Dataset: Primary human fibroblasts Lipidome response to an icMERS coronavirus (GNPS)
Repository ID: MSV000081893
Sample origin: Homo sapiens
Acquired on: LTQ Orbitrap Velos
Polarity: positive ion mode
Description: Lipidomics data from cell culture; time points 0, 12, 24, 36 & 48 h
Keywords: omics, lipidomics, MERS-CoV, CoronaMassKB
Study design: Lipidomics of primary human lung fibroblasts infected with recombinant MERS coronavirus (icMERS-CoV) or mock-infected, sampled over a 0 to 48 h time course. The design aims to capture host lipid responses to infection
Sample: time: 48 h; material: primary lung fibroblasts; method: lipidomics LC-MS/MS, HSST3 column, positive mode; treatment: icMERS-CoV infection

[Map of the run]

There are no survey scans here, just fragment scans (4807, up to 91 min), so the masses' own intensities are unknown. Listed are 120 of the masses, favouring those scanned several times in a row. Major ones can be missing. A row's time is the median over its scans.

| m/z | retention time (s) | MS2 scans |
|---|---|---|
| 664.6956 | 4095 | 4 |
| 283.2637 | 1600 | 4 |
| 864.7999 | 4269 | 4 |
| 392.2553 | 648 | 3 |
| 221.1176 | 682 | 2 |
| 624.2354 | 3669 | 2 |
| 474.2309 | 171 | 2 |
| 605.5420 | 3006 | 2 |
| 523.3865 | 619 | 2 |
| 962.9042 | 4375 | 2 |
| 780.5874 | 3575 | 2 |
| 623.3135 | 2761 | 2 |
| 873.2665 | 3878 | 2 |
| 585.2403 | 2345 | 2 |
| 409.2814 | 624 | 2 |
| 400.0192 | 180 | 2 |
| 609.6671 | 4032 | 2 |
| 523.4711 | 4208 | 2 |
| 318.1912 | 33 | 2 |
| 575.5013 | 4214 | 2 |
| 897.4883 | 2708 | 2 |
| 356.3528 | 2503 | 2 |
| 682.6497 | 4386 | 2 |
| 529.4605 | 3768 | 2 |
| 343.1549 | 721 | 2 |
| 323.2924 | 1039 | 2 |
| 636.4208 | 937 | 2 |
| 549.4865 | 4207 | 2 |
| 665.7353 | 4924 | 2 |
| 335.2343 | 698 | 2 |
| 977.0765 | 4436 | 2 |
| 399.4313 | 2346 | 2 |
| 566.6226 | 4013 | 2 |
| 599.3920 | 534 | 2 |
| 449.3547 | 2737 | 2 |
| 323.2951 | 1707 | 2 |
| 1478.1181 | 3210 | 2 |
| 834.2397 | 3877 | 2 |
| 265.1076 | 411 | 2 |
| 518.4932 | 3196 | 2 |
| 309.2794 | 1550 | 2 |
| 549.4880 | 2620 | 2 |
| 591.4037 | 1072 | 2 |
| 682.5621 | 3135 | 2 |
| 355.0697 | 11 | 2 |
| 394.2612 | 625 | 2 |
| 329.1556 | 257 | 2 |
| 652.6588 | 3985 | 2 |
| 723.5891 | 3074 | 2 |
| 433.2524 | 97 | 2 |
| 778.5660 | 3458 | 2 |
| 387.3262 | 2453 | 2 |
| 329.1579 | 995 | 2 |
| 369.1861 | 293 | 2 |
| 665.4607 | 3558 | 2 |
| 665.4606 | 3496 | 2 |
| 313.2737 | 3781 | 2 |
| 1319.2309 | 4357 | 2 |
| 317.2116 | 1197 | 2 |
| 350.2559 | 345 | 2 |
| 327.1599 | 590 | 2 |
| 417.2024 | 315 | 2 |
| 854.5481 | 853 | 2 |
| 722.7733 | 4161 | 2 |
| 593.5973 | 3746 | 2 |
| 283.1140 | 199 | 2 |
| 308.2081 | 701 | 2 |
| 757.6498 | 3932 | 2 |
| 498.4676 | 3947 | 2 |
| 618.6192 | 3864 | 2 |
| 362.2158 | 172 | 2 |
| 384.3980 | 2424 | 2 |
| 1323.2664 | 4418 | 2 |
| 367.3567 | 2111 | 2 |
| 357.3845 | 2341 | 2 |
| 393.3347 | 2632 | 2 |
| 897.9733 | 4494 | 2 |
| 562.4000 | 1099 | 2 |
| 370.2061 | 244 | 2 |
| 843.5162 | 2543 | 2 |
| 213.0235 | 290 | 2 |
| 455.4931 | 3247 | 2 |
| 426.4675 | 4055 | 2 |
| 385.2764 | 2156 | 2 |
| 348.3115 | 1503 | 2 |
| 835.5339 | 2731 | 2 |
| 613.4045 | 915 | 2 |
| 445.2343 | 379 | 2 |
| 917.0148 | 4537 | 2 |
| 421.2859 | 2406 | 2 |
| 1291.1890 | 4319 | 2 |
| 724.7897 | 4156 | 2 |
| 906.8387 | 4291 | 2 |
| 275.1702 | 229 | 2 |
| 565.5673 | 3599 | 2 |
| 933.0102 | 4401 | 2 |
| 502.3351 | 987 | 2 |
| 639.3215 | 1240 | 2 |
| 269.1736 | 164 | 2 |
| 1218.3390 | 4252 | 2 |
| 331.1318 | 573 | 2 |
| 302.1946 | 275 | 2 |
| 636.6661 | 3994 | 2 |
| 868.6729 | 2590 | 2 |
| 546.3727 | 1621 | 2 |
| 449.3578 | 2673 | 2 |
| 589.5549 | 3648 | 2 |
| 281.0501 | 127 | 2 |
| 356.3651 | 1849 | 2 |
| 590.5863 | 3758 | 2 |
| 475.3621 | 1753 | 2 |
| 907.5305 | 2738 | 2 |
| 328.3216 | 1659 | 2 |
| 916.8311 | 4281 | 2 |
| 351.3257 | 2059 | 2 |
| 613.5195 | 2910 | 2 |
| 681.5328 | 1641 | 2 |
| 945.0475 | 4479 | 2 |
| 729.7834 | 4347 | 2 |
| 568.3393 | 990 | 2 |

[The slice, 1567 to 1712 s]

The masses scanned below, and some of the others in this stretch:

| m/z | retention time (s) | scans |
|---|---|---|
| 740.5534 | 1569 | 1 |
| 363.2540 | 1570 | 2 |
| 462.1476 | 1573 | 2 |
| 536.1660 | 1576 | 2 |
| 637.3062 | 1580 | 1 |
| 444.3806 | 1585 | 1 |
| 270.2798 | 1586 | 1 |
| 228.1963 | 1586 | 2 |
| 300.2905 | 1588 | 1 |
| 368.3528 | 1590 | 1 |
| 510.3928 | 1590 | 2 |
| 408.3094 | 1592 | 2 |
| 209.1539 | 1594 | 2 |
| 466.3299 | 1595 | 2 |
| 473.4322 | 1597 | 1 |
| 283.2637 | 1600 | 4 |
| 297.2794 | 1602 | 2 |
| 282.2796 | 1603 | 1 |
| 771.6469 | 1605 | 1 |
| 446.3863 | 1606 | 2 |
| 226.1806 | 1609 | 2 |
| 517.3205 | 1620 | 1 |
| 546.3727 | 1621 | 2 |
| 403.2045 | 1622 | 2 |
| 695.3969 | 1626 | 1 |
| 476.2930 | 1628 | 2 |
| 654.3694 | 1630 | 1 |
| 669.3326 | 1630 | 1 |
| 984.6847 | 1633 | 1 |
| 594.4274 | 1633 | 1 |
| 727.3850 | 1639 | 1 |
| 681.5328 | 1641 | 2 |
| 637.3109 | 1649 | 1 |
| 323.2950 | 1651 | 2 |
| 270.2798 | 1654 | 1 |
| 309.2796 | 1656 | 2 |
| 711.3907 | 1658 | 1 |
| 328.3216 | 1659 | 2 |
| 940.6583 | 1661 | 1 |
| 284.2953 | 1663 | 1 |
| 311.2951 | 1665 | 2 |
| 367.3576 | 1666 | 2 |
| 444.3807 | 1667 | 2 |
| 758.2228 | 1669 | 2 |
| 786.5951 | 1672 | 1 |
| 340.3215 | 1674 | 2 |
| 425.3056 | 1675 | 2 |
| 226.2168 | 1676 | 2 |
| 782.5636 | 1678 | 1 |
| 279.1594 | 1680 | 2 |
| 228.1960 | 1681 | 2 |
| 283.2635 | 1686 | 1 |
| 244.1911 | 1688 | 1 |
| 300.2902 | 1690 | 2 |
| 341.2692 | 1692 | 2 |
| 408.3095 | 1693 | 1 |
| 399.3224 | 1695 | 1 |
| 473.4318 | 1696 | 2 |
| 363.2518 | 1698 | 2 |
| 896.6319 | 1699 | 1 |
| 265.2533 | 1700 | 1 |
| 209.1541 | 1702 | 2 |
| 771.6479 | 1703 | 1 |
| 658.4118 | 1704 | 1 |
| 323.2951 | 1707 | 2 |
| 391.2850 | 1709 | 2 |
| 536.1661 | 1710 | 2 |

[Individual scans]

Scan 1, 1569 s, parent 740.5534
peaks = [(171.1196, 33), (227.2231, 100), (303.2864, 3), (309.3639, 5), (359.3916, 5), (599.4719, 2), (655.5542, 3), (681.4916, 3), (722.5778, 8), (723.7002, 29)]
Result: Tentative composition C38H78NO12+. A better scan would help confirm this. Estimated probability 0.77.

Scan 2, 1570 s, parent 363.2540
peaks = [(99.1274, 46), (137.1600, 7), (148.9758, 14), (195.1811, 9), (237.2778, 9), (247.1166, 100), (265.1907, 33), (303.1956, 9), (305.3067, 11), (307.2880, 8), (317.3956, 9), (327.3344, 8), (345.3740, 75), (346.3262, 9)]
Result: The ion is C22H35O4+. A better scan would help confirm this. Some main peaks are unassigned, so the spectrum may be mixed.

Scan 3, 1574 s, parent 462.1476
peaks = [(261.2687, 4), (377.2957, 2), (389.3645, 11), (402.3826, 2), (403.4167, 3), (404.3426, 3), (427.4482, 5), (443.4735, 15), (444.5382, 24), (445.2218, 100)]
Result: Tentative composition C22H30ClNNaO4S+. A better scan would help confirm this. Some main peaks are unassigned, so the spectrum may be mixed.

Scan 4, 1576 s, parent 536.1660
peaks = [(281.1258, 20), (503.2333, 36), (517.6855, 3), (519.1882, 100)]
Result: Reads as siloxane background ion. A better scan would help confirm this. Estimated probability 0.93.

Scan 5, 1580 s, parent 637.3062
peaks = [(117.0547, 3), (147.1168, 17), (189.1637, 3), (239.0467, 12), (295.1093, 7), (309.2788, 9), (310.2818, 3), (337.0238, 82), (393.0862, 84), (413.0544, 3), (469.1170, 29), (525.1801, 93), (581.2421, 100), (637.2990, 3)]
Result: Tentative composition C33H51O8P2+. Estimated probability 0.58.
Fragment ions:
- 637.2990 precursor
- 581.2421 C29H43O8P2+ loss of C4H8
- 525.1801 C25H35O8P2+ loss of C8H16
- 469.1170 C21H27O8P2+ loss of C12H24
- 393.0862 C15H23O8P2+
- 309.2788 C20H37O2+
- 239.0467 C11H12O4P+
- 147.1168 C11H15+
Possible structures for C33H50O8P2 [M+H]+ (probability):
- CC(C)(C)c1ccc(OP2(=O)OCC3(CO2)COP(=O)(Oc2ccc(C(C)(C)C)cc2C(C)(C)C)OC3)c(C(C)(C)C)c1, p=28%
- something else, p=72%

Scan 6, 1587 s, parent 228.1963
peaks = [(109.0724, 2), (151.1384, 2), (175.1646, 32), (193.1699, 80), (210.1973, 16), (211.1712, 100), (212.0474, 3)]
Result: The ion is C13H26NO2+. A better scan would help confirm this. Some main peaks are unassigned, so the spectrum may be mixed.

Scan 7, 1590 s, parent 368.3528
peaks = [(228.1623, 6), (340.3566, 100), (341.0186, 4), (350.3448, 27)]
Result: The ion is C23H46NO2+. Estimated probability 0.96.
Fragment ions:
- 340.3566 C22H46NO+ loss of CO

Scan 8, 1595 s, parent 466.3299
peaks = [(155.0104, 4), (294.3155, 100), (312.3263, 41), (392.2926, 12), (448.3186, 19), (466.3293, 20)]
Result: C23H49NO6P+; most likely C23H48NO6P as [M+H]+. No structure assigned. Estimated probability 0.98. Likely class: Glycerophospholipids.
Fragment ions:
- 466.3293 precursor
- 448.3186 C23H47NO5P+ loss of H2O
- 392.2926 C20H43NO4P+ loss of C3H6O2
- 312.3263 C20H42NO+ loss of C3H7O5P
- 294.3155 C20H40N+ loss of C3H9O6P

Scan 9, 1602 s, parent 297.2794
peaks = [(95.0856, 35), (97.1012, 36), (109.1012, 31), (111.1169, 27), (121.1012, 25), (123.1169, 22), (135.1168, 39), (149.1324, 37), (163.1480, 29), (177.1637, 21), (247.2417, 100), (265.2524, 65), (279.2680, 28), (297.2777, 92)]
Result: The ion is C19H37O2+. Estimated probability 1.00. Likely class: Fatty Acyls.
Fragment ions:
- 297.2777 precursor
- 279.2680 C19H35O+ loss of H2O
- 265.2524 C18H33O+ loss of CH4O
- 247.2417 C18H31+
- 163.1480 C12H19+
- 149.1324 C11H17+
- 135.1168 C10H15+
- 123.1169 C9H15+ loss of C10H22O2
- 121.1012 C9H13+
- 111.1169 C8H15+ loss of C11H22O2
- 109.1012 C8H13+ loss of C11H24O2
- 97.1012 C7H13+
- 95.0856 C7H11+

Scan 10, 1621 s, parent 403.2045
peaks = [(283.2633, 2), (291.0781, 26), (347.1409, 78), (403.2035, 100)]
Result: Tentative composition C23H32O4P+. Estimated probability 0.60.
Fragment ions:
- 403.2035 precursor
- 347.1409 C19H24O4P+ loss of C4H8
- 291.0781 C15H16O4P+ loss of C8H16
Possible structures for C23H31O4P [M+H]+ (probability):
- Cc1cc2c(c(C(C)(C)C)c1)OP(=O)(O)Oc1c(cc(C)cc1C(C)(C)C)C2, p=16%
- something else, p=84%

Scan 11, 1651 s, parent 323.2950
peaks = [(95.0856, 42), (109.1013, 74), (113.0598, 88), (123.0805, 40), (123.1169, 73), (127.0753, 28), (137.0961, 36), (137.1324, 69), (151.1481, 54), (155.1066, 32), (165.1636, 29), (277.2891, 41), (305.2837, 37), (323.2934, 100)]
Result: C21H39O2+; most likely C21H38O2 as [M+H]+. No structure assigned. Estimated probability 0.81.
Fragment ions:
- 323.2934 precursor
- 305.2837 C21H37O+ loss of H2O
- 277.2891 C20H37+ loss of CH2O2
- 165.1636 C12H21+ loss of C9H18O2
- 155.1066 C9H15O2+ loss of C12H24
- 151.1481 C11H19+ loss of C10H20O2
- 137.1324 C10H17+ loss of C11H22O2
- 137.0961 C9H13O+ loss of C12H26O
- 127.0753 C7H11O2+ loss of C14H28
- 123.1169 C9H15+
- 123.0805 C8H11O+
- 113.0598 C6H9O2+
- 109.1013 C8H13+
- 95.0856 C7H11+

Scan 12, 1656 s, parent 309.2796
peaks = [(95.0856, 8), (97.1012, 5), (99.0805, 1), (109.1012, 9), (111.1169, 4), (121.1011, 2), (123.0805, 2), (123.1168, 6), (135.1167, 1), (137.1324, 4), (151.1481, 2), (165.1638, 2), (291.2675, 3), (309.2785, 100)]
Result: The ion is C20H37O2+. Estimated probability 1.00.
Fragment ions:
- 309.2785 precursor
- 291.2675 C20H35O+ loss of H2O
- 165.1638 C12H21+ loss of C8H16O2
- 151.1481 C11H19+ loss of C9H18O2
- 137.1324 C10H17+ loss of C10H20O2
- 135.1167 C10H15+ loss of C10H22O2
- 123.1168 C9H15+ loss of C11H22O2
- 123.0805 C8H11O+ loss of C12H26O
- 121.1011 C9H13+ loss of C11H24O2
- 111.1169 C8H15+ loss of C12H22O2
- 109.1012 C8H13+
- 99.0805 C6H11O+
- 97.1012 C7H13+
- 95.0856 C7H11+

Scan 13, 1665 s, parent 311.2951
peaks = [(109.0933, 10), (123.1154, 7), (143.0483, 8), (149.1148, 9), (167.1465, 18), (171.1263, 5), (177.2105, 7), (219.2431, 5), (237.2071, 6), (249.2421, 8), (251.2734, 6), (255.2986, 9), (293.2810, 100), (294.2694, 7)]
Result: C20H39O2+; most likely C20H38O2 as [M+H]+. No structure assigned.

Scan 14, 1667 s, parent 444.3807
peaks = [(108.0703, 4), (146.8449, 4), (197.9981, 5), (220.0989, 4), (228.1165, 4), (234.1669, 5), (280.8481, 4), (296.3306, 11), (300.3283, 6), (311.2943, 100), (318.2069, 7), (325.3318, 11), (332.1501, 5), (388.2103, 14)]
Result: Formula candidates: C29H50NO2+, score 0.24.

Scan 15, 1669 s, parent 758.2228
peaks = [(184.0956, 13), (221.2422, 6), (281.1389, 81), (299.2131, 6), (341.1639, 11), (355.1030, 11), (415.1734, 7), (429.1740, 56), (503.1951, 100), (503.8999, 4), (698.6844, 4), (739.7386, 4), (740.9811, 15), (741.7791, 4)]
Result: Reads as siloxane background ion. A better scan would help confirm this. Estimated probability 0.93.

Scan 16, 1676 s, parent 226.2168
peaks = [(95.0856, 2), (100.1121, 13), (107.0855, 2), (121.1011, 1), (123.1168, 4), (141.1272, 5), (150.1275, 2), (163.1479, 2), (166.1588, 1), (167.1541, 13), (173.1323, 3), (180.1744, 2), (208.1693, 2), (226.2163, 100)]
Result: Mass differences fit C2H6O to 180.1744. Low-mass fragments fit 167.1541 C10H19N2+, 166.1588 C11H20N+, 123.1168 C9H15+, 100.1121 C6H14N+, 95.0856 C7H11+.

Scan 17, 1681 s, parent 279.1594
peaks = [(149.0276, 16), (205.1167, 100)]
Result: Tentative composition C16H23O4+. Some main peaks are unassigned, so the spectrum may be mixed.

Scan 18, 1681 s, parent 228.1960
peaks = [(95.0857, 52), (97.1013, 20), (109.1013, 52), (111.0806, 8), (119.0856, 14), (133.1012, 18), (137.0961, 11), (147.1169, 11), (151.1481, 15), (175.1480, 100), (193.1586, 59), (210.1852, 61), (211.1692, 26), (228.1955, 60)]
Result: The ion is C13H26NO2+. Estimated probability 1.00. Likely class: Fatty Acyls.
Fragment ions:
- 228.1955 precursor
- 211.1692 C13H23O2+ loss of NH3
- 210.1852 C13H24NO+ loss of H2O
- 193.1586 C13H21O+ loss of H2O + NH3
- 175.1480 C13H19+ loss of 2 H2O + NH3
- 151.1481 C11H19+ loss of C2H7NO2
- 147.1169 C11H15+
- 133.1012 C10H13+
- 119.0856 C9H11+
- 111.0806 C7H11O+ loss of C6H15NO
- 109.1013 C8H13+ loss of C5H13NO2
- 97.1013 C7H13+ loss of C6H13NO2
- 95.0857 C7H11+ loss of C6H15NO2

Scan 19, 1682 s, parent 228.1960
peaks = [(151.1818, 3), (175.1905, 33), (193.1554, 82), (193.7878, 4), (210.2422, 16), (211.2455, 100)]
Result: Tentative composition C13H26NO2+. Some main peaks are unassigned, so the spectrum may be mixed.

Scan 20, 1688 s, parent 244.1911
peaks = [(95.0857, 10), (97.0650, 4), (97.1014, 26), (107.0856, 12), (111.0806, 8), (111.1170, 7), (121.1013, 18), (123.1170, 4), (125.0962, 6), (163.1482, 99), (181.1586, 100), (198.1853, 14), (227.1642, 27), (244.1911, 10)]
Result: The ion is C13H26NO3+. Estimated probability 1.00.
Fragment ions:
- 244.1911 precursor
- 227.1642 C13H23O3+ loss of NH3
- 198.1853 C12H24NO+ loss of CH2O2
- 181.1586 C12H21O+ loss of CH5NO2
- 163.1482 C12H19+
- 125.0962 C8H13O+ loss of C5H13NO2
- 123.1170 C9H15+ loss of C4H11NO3
- 121.1013 C9H13+
- 111.1170 C8H15+ loss of C5H11NO3
- 111.0806 C7H11O+ loss of C6H15NO2
- 107.0856 C8H11+
- 97.1014 C7H13+ loss of C6H13NO3
- 97.0650 C6H9O+ loss of C7H17NO2
- 95.0857 C7H11+ loss of C6H15NO3

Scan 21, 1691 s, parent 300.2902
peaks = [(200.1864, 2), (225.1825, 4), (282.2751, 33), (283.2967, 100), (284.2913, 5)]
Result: The ion is C18H38NO2+. Some main peaks are unassigned, so the spectrum may be mixed.

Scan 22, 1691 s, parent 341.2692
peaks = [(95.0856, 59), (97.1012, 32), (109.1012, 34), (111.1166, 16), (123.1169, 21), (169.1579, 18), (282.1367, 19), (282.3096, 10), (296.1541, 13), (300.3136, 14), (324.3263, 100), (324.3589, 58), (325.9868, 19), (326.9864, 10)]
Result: Tentative composition C20H37O4+. This spectrum alone may not be enough to confirm it.

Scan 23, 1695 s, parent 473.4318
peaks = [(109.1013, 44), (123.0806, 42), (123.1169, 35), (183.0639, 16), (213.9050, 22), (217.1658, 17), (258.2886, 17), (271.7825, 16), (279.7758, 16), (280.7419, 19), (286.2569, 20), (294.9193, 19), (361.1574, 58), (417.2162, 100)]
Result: Low-mass fragments fit 123.1169 C9H15+, 109.1013 C8H13+.

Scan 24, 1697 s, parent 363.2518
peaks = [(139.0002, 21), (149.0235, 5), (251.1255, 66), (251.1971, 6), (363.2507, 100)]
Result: [M+Na]+ of C20H36O4; probably Bis(2-ethylhexyl), CCCCC(CC)COC(=O)C=CC(=O)OCC(CC)CCCC or a near isomer. Estimated probability 0.76. Likely class: Fatty Acyls.
Fragment ions:
- 363.2507 precursor
- 251.1971 C14H28NaO2+ loss of C6H8O2
- 251.1255 C12H20NaO4+ loss of C8H16
- 139.0002 C4H4NaO4+
Possible structures for C20H36O4 [M+Na]+ (probability):
- Bis(2-ethylhexyl), CCCCC(CC)COC(=O)C=CC(=O)OCC(CC)CCCC, p=48%
- 2-Butenedioic acid (2Z)-, dioctyl ester, CCCCCCCCOC(=O)C=CC(=O)OCCCCCCCC, p=7%
- bis(6-methylheptyl) (Z)-but-2-enedioate, CC(C)CCCCCOC(=O)C=CC(=O)OCCCCCC(C)C, p=3%
- something else, p=42%

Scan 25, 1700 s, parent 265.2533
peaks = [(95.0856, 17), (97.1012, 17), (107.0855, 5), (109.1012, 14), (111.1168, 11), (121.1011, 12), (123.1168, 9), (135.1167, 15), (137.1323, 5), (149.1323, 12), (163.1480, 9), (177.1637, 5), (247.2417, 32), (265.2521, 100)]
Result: The ion is C18H33O+. Estimated probability 1.00. Likely class: Fatty Acyls.
Fragment ions:
- 265.2521 precursor
- 247.2417 C18H31+ loss of H2O
- 177.1637 C13H21+ loss of C5H12O
- 163.1480 C12H19+ loss of C6H14O
- 149.1323 C11H17+ loss of C7H16O
- 137.1323 C10H17+ loss of C8H16O
- 135.1167 C10H15+ loss of C8H18O
- 123.1168 C9H15+ loss of C9H18O
- 121.1011 C9H13+ loss of C9H20O
- 111.1168 C8H15+ loss of C10H18O
- 109.1012 C8H13+ loss of C10H20O
- 107.0855 C8H11+ loss of C10H22O
- 97.1012 C7H13+ loss of C11H20O
- 95.0856 C7H11+ loss of C11H22O

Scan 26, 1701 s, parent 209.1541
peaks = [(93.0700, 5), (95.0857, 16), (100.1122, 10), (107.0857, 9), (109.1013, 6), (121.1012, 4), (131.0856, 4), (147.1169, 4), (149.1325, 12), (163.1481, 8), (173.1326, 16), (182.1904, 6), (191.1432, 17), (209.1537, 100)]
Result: C13H21O2+; most likely C13H20O2 as [M+H]+. No structure assigned. Estimated probability 0.75.
Fragment ions:
- 209.1537 precursor
- 191.1432 C13H19O+ loss of H2O
- 173.1326 C13H17+ loss of 2 H2O
- 163.1481 C12H19+ loss of CH2O2
- 149.1325 C11H17+ loss of C2H4O2
- 147.1169 C11H15+ loss of C2H6O2
- 131.0856 C10H11+
- 121.1012 C9H13+ loss of C4H8O2
- 109.1013 C8H13+ loss of C5H8O2
- 107.0857 C8H11+ loss of C5H10O2
- 95.0857 C7H11+ loss of C6H10O2
- 93.0700 C7H9+ loss of C6H12O2

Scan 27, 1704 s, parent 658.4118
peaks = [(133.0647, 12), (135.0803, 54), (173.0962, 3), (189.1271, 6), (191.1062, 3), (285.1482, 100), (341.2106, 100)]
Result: C41H56NO6+; most likely C41H52O6 as [M+NH4]+. No structure assigned. Estimated probability 0.87.
Fragment ions:
- 341.2106 C22H29O3+
- 285.1482 C18H21O3+
- 189.1271 C13H17O+
- 135.0803 C9H11O+
- 133.0647 C9H9O+
Possible structures for C41H52O6 [M+NH4]+ (probability):
- CC(C)(C)c1ccc(OCC(O)COc2ccc(C(C)(C)c3ccc(OCC(O)COc4ccc(C(C)(C)C)cc4)cc3)cc2)cc1 (in silico), p=22%
- something else, p=78%

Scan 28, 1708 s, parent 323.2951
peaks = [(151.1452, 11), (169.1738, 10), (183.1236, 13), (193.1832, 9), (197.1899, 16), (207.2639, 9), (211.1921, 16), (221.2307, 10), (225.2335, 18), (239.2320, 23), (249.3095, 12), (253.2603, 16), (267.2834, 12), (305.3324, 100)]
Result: The ion is C21H39O2+. A better scan would help confirm this. Some main peaks are unassigned, so the spectrum may be mixed.

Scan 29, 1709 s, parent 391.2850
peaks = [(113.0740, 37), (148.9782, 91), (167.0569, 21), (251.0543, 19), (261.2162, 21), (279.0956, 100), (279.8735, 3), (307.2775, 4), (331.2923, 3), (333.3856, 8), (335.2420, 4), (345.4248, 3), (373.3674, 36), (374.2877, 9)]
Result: Tentative composition C24H39O4+. A better scan would help confirm this. Some main peaks are unassigned, so the spectrum may be mixed.

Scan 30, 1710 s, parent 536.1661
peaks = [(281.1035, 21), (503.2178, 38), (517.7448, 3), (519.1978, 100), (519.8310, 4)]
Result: Reads as siloxane background ion. A better scan would help confirm this. Estimated probability 0.93.

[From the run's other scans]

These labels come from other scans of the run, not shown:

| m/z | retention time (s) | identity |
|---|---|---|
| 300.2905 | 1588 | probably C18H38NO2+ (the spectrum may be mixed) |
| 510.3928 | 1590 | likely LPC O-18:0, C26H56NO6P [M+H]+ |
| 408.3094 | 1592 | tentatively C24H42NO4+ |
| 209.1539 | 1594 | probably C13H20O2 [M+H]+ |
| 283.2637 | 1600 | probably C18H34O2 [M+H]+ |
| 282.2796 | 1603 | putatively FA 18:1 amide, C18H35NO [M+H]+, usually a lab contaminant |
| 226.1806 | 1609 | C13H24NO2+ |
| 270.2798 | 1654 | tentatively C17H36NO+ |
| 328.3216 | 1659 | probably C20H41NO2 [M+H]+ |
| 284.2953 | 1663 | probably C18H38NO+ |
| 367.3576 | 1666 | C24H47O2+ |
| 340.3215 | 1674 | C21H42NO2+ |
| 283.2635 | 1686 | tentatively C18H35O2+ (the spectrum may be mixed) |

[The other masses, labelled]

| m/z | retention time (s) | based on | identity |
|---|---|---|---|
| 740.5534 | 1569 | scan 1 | tentatively C38H78NO12+ |
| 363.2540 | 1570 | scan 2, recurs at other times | probably C22H35O4+ (the spectrum may be mixed) (perhaps background, or a peak's tail) |
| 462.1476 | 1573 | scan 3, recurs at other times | tentatively C22H30ClNNaO4S+ (the spectrum may be mixed) (perhaps background, or a peak's tail) |
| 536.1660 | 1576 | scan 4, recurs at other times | probably a siloxane background ion (perhaps background, or a peak's tail) |
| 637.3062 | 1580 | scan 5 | tentatively C33H51O8P2+ |
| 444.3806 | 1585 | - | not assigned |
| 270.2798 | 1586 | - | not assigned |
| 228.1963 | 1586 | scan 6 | probably C13H26NO2+ (the spectrum may be mixed) |
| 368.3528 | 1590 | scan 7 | C23H46NO2+ |
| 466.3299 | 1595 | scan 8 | probably C23H48NO6P [M+H]+ |
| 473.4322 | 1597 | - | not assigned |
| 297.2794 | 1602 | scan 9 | C19H37O2+ |
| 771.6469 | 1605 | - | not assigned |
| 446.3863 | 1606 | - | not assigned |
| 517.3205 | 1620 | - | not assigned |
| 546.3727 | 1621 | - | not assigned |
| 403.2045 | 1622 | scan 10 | tentatively C23H32O4P+ |
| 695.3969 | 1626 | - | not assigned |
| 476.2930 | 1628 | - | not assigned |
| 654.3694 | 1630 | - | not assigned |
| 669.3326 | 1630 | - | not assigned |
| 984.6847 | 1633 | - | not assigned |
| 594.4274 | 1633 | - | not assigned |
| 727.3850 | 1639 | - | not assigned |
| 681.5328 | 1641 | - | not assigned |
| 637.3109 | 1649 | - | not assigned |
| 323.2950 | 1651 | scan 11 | probably C21H38O2 [M+H]+ |
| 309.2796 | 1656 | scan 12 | C20H37O2+ |
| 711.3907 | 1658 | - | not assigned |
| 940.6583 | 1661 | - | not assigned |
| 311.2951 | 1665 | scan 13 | probably C20H38O2 [M+H]+ |
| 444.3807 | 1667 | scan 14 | not assigned |
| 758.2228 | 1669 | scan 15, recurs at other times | probably a siloxane background ion (perhaps background, or a peak's tail) |
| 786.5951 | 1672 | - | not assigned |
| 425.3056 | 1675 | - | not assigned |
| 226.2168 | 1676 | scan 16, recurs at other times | not assigned (perhaps background, or a peak's tail) |
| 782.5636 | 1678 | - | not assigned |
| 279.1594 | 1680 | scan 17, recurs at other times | tentatively C16H23O4+ (the spectrum may be mixed) (perhaps background, or a peak's tail) |
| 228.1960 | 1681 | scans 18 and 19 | C13H26NO2+ |
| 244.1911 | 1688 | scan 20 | C13H26NO3+ |
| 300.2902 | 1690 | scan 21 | probably C18H38NO2+ (the spectrum may be mixed) |
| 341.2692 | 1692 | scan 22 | tentatively C20H37O4+ |
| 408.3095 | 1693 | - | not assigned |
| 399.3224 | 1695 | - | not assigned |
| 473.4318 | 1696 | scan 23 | not assigned |
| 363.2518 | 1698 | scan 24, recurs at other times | likely Bis(2-ethylhexyl) or an isomer, C20H36O4 [M+Na]+, usually a lab contaminant (perhaps background, or a peak's tail) |
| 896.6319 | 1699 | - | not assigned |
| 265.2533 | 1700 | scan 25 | C18H33O+ |
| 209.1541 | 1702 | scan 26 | probably C13H20O2 [M+H]+ |
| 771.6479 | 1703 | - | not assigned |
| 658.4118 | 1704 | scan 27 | probably C41H52O6 [M+NH4]+ |
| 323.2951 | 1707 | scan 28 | probably C21H39O2+ (the spectrum may be mixed) |
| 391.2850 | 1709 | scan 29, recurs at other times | tentatively C24H39O4+ (the spectrum may be mixed) (perhaps background, or a peak's tail) |
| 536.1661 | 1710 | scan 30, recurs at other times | probably a siloxane background ion (perhaps background, or a peak's tail) |